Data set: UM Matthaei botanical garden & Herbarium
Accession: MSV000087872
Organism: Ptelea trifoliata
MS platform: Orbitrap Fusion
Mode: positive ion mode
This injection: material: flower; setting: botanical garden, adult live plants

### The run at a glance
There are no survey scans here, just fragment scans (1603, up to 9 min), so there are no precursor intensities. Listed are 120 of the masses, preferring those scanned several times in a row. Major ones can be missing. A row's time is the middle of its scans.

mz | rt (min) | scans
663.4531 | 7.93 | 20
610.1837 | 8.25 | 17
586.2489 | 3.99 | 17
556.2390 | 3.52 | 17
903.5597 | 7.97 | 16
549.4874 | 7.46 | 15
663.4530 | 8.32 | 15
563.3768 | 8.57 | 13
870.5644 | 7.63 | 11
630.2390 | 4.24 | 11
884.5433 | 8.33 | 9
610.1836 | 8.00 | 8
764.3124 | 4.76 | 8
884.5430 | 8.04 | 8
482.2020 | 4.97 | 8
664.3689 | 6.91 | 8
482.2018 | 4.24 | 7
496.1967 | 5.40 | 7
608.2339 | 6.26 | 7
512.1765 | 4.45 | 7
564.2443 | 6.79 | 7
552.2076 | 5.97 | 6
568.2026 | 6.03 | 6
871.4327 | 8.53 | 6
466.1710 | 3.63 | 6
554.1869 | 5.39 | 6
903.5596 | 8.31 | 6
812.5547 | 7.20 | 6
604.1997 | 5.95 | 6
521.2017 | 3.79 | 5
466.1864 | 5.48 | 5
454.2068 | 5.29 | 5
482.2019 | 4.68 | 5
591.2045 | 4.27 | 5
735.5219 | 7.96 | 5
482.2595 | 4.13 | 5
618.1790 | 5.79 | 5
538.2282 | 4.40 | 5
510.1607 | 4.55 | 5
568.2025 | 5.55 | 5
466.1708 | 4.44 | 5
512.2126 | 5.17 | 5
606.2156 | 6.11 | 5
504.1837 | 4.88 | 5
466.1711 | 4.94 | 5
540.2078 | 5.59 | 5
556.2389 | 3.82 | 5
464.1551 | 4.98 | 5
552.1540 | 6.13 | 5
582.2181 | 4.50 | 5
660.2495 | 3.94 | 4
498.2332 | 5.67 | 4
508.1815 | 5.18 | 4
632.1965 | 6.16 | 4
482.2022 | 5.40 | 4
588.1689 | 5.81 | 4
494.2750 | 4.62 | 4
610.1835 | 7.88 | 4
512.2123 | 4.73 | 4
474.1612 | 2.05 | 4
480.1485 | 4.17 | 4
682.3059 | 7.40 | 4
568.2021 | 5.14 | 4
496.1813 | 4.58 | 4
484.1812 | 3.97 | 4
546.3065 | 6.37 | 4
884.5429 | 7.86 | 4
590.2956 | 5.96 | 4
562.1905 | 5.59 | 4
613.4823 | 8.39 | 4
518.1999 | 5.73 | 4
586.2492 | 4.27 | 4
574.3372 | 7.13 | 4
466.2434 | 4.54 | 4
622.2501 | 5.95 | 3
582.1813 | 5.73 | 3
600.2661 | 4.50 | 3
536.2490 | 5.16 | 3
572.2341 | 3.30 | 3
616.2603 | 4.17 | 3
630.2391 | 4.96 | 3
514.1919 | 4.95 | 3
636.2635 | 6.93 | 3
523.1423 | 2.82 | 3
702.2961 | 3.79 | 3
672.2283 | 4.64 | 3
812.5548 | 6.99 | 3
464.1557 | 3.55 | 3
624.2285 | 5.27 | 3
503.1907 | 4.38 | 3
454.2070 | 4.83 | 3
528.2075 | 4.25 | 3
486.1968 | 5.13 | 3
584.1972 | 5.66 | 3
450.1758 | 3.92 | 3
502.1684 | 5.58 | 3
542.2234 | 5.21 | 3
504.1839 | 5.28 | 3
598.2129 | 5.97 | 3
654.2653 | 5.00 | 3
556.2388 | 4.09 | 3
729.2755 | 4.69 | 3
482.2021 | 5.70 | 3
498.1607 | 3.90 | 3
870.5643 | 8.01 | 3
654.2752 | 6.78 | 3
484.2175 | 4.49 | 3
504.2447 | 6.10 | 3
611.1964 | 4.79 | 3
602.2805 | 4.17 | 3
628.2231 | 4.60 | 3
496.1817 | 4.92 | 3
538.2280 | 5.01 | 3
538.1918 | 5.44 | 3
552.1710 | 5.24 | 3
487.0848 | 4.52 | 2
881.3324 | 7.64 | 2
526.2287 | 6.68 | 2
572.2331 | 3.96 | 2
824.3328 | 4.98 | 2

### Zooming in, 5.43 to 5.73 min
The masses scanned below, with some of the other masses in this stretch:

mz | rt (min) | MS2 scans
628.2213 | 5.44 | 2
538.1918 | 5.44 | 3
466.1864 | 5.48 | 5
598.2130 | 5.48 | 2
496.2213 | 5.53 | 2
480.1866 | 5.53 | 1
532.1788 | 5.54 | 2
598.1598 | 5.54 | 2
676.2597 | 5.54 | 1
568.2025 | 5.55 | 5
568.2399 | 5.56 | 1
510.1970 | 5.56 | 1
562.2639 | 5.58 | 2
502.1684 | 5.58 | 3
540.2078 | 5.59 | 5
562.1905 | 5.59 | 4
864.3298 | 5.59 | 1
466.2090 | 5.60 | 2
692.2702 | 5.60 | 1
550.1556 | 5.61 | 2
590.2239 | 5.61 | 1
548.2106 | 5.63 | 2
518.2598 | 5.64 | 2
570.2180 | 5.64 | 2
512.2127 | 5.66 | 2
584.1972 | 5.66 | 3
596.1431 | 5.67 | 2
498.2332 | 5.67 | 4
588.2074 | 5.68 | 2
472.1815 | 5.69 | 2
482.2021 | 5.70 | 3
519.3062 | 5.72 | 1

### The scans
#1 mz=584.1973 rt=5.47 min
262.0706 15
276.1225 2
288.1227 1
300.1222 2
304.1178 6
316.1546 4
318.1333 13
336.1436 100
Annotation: Best ion formula, uncertain: C26H34NO14+.
Fragment ions: 262.0706: C13H12NO5+ | 304.1178: C16H18NO5+ | 316.1546: C18H22NO4+ | 318.1333: C17H20NO5+ | 336.1436: C17H22NO6+

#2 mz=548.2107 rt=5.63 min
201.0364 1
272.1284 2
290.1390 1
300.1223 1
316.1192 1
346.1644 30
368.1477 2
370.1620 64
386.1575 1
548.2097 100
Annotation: Best ion formula, uncertain: C25H35NNaO11+. Another ion of the same compound would help confirm this.
Fragment ions: 346.1644: C19H24NO5+ | 370.1620: C19H25NNaO5+ (loss of C6H10O6) | 548.2097: C25H35NNaO11+ (precursor)

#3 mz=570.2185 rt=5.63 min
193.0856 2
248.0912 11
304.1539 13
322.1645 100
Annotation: Best ion formula, uncertain: C26H36NO13+.
Fragment ions: 248.0912: C13H14NO4+ | 304.1539: C17H22NO4+ | 322.1645: C17H24NO5+

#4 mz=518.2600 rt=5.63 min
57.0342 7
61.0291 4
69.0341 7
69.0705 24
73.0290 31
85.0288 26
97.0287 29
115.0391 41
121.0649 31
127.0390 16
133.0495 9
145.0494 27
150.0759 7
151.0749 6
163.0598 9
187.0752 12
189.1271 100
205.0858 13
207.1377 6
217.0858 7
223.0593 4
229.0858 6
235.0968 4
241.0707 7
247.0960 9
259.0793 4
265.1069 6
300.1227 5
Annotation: Likely formula C24H36O11 ([M+NH4]+, ion C24H40NO11+).
Fragment ions: 57.0342: C3H5O+ | 61.0291: C2H5O2+ | 69.0341: C4H5O+ | 69.0705: C5H9+ | 73.0290: C3H5O2+ | 85.0288: C4H5O2+ | 97.0287: C5H5O2+ | 115.0391: C5H7O3+ | 121.0649: C8H9O+ | 127.0390: C6H7O3+ | 133.0495: C5H9O4+ | 145.0494: C6H9O4+ | 150.0759: C5H12NO4+ | 151.0749: C9H11O2+ | 163.0598: C6H11O5+ | 187.0752: C12H11O2+ | 189.1271: C13H17O+ | 205.0858: C12H13O3+ | 207.1377: C13H19O2+ | 217.0858: C13H13O3+ | 229.0858: C14H13O3+ | 235.0968: C13H15O4+ | 241.0707: C11H13O6+ | 247.0960: C14H15O4+ | 265.1069: C14H17O5+

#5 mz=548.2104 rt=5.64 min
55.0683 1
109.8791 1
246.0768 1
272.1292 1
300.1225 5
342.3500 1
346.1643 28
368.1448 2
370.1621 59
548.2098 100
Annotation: Best ion formula, uncertain: C25H35NNaO11+. Another ion of the same compound would help confirm this.
Fragment ions: 300.1225: C17H18NO4+ | 370.1621: C19H25NNaO5+ (loss of C6H10O6) | 548.2098: C25H35NNaO11+ (precursor)

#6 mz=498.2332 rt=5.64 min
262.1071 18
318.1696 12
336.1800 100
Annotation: Composition C24H36NO10+; not identified further.
Fragment ions: 262.1071: C14H16NO4+ | 318.1696: C18H24NO4+ (loss of C6H12O6) | 336.1800: C18H26NO5+ (loss of C6H10O5)

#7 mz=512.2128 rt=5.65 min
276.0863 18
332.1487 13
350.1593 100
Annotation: Likely formula C24H33NO11 ([M+H]+, ion C24H34NO11+).
Fragment ions: 276.0863: C14H14NO5+ | 332.1487: C18H22NO5+ (loss of C6H12O6) | 350.1593: C18H24NO6+ (loss of C6H10O5)

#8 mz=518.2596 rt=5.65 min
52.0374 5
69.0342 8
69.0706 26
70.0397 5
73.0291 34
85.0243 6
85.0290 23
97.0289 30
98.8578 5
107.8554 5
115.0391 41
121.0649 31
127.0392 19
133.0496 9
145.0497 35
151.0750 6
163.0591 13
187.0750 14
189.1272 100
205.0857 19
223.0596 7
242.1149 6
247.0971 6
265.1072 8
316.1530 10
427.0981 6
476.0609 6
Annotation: Likely formula C24H36O11 ([M+NH4]+, ion C24H40NO11+).
Fragment ions: 69.0342: C4H5O+ | 69.0706: C5H9+ | 73.0291: C3H5O2+ | 85.0290: C4H5O2+ | 97.0289: C5H5O2+ | 115.0391: C5H7O3+ | 121.0649: C8H9O+ | 127.0392: C6H7O3+ | 133.0496: C5H9O4+ | 145.0497: C6H9O4+ | 151.0750: C9H11O2+ | 163.0591: C6H11O5+ | 187.0750: C12H11O2+ | 189.1272: C13H17O+ | 205.0857: C12H13O3+ | 223.0596: C11H11O5+ | 247.0971: C14H15O4+ | 265.1072: C14H17O5+

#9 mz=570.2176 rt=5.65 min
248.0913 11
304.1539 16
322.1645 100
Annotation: Best ion formula, uncertain: C26H36NO13+.
Fragment ions: 248.0913: C13H14NO4+ | 304.1539: C17H22NO4+ | 322.1645: C17H24NO5+

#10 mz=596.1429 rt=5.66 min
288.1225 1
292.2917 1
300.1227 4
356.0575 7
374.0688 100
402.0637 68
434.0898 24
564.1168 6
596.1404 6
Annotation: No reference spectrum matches. Tentative formulas, best first: C26H30NO13S+, score 0.84. If C26H30NO13S+: fragment formulas: 564.1168 C25H26NO12S+, 434.0898 C20H20NO8S+, 402.0637 C19H16NO7S+, 374.0688 C18H16NO6S+, 356.0575 C18H14NO5S+, 300.1227 C17H18NO4+. Precursor loses C6H10O5 to 434.0898.

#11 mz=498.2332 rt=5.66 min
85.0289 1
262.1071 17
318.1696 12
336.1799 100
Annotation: Composition C24H36NO10+; not identified further.
Fragment ions: 262.1071: C14H16NO4+ | 318.1696: C18H24NO4+ (loss of C6H12O6) | 336.1799: C18H26NO5+ (loss of C6H10O5)

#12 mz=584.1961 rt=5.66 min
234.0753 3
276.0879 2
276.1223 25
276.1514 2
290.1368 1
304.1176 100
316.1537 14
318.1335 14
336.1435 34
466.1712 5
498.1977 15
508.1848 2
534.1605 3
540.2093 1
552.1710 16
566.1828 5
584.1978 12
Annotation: Likely formula C26H33NO14 ([M+H]+, ion C26H34NO14+).
Ranked candidates for C26H33NO14 [M+H]+: 10% C=CC1C(OC2OC(COC(=O)CC(=O)O)C(O)C(O)C2O)OC=C(C(=O)OC)C1CCc1cc(OC)c[n+]([O-])c1 (in silico) | 90% not listed
Fragment ions: 276.1223: C15H18NO4+ | 304.1176: C16H18NO5+ | 316.1537: C18H22NO4+ | 318.1335: C17H20NO5+ | 336.1435: C17H22NO6+ | 466.1712: C22H28NO10+ (loss of C4H6O4) | 498.1977: C23H32NO11+ (loss of C3H2O3) | 552.1710: C25H30NO13+ (loss of CH4O) | 584.1978: C26H34NO14+ (precursor)

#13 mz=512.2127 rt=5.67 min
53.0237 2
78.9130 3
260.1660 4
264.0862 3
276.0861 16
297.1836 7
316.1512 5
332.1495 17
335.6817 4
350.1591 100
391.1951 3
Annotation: Likely formula C24H33NO11 ([M+H]+, ion C24H34NO11+).
Fragment ions: 276.0861: C14H14NO5+ | 297.1836: C20H25O2+ | 332.1495: C18H22NO5+ (loss of C6H12O6) | 350.1591: C18H24NO6+ (loss of C6H10O5)

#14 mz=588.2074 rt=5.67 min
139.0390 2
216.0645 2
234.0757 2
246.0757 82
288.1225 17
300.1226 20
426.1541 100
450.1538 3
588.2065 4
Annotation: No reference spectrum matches. Tentative formulas, best first: C29H34NO12+, score 0.74. If C29H34NO12+: assigned product ions: 426.1541 C23H24NO7+, 300.1226 C17H18NO4+, 288.1225 C16H18NO4+, 246.0757 C13H12NO4+. Precursor loses C6H10O5 to 426.1541.

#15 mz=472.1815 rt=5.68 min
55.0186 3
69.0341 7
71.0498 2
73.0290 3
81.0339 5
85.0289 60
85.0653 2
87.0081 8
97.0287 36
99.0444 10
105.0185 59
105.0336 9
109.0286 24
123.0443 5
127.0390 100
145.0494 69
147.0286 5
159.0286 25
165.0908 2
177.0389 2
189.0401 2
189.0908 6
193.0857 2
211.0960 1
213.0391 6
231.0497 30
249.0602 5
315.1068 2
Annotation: Likely formula C21H26O11 ([M+NH4]+, ion C21H30NO11+).
Fragment ions: 69.0341: C4H5O+ | 81.0339: C5H5O+ | 85.0289: C4H5O2+ | 87.0081: C3H3O3+ | 97.0287: C5H5O2+ | 99.0444: C5H7O2+ | 105.0185: C3H5O4+ | 105.0336: C7H5O+ | 109.0286: C6H5O2+ | 123.0443: C7H7O2+ | 127.0390: C6H7O3+ | 145.0494: C6H9O4+ | 147.0286: C5H7O5+ | 159.0286: C6H7O5+ | 189.0908: C12H13O2+ | 213.0391: C9H9O6+ | 231.0497: C9H11O7+ | 249.0602: C9H13O8+

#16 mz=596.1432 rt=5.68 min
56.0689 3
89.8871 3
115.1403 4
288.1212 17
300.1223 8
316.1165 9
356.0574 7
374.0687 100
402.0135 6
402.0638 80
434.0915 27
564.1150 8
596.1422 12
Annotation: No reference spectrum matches. Tentative formulas, best first: C26H30NO13S+, score 0.84. If C26H30NO13S+: assigned ions: 564.1150 C25H26NO12S+, 402.0638 C19H16NO7S+, 402.0135 C14H12NO11S+, 374.0687 C18H16NO6S+, 356.0574 C18H14NO5S+, 300.1223 C17H18NO4+. Precursor loses C6H10O5 to 434.0915.

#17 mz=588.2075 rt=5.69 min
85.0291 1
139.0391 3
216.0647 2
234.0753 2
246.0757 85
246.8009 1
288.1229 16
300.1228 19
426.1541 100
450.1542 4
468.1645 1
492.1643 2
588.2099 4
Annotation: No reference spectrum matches. Tentative formulas, best first: C29H34NO12+, score 0.72. If C29H34NO12+: assigned ions: 426.1541 C23H24NO7+, 300.1228 C17H18NO4+, 288.1229 C16H18NO4+, 246.0757 C13H12NO4+. Precursor loses C6H10O5 to 426.1541.

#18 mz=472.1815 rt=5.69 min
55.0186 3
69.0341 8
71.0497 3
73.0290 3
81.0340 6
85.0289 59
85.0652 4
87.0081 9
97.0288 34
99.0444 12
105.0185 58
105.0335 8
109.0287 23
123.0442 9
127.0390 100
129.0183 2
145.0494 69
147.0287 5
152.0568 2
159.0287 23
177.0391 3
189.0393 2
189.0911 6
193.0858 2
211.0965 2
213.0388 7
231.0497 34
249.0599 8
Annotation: Likely formula C21H26O11 ([M+NH4]+, ion C21H30NO11+).
Fragment ions: 69.0341: C4H5O+ | 81.0340: C5H5O+ | 85.0289: C4H5O2+ | 85.0652: C5H9O+ | 87.0081: C3H3O3+ | 97.0288: C5H5O2+ | 99.0444: C5H7O2+ | 105.0185: C3H5O4+ | 105.0335: C7H5O+ | 109.0287: C6H5O2+ | 123.0442: C7H7O2+ | 127.0390: C6H7O3+ | 145.0494: C6H9O4+ | 147.0287: C5H7O5+ | 159.0287: C6H7O5+ | 189.0911: C12H13O2+ | 213.0388: C9H9O6+ | 231.0497: C9H11O7+ | 249.0599: C9H13O8+

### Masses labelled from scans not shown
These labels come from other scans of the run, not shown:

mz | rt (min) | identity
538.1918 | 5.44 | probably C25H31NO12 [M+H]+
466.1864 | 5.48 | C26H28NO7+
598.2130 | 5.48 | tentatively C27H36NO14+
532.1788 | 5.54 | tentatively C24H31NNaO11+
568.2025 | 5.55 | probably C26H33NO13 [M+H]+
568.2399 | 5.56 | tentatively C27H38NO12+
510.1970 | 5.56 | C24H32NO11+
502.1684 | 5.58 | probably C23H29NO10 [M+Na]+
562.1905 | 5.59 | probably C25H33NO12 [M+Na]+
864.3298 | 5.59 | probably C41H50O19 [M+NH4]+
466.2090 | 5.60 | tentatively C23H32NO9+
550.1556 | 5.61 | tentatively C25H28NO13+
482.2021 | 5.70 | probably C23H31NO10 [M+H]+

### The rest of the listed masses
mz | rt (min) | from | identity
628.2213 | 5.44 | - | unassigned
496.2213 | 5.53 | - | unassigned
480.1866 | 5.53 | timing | probably [M+H]+ of the molecule that gives 502.1684 (C23H29NO10)
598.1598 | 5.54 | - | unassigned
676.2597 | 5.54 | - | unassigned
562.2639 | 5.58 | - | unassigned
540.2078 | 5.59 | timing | probably [M+H]+ of the molecule that gives 562.1905 (C25H33NO12)
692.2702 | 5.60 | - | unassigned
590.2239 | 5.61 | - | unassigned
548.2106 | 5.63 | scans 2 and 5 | tentatively C25H35NNaO11+
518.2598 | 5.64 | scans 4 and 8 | probably C24H36O11 [M+NH4]+
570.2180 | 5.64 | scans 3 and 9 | tentatively C26H36NO13+
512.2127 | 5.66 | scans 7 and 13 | probably C24H33NO11 [M+H]+
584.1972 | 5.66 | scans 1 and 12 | probably C26H33NO14 [M+H]+
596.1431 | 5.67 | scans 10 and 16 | unassigned
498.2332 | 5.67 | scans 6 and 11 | C24H36NO10+
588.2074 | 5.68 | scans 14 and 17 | unassigned
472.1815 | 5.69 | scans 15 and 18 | probably C21H26O11 [M+NH4]+
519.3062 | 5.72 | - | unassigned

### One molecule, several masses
- At 5.58 min, 2 masses probably come from one molecule, C23H29NO10: 502.1684 [M+Na]+ and 480.1866 [M+H]+.
- At 5.59 min, 2 masses probably come from one molecule, C25H33NO12: 562.1905 [M+Na]+ and 540.2078 [M+H]+.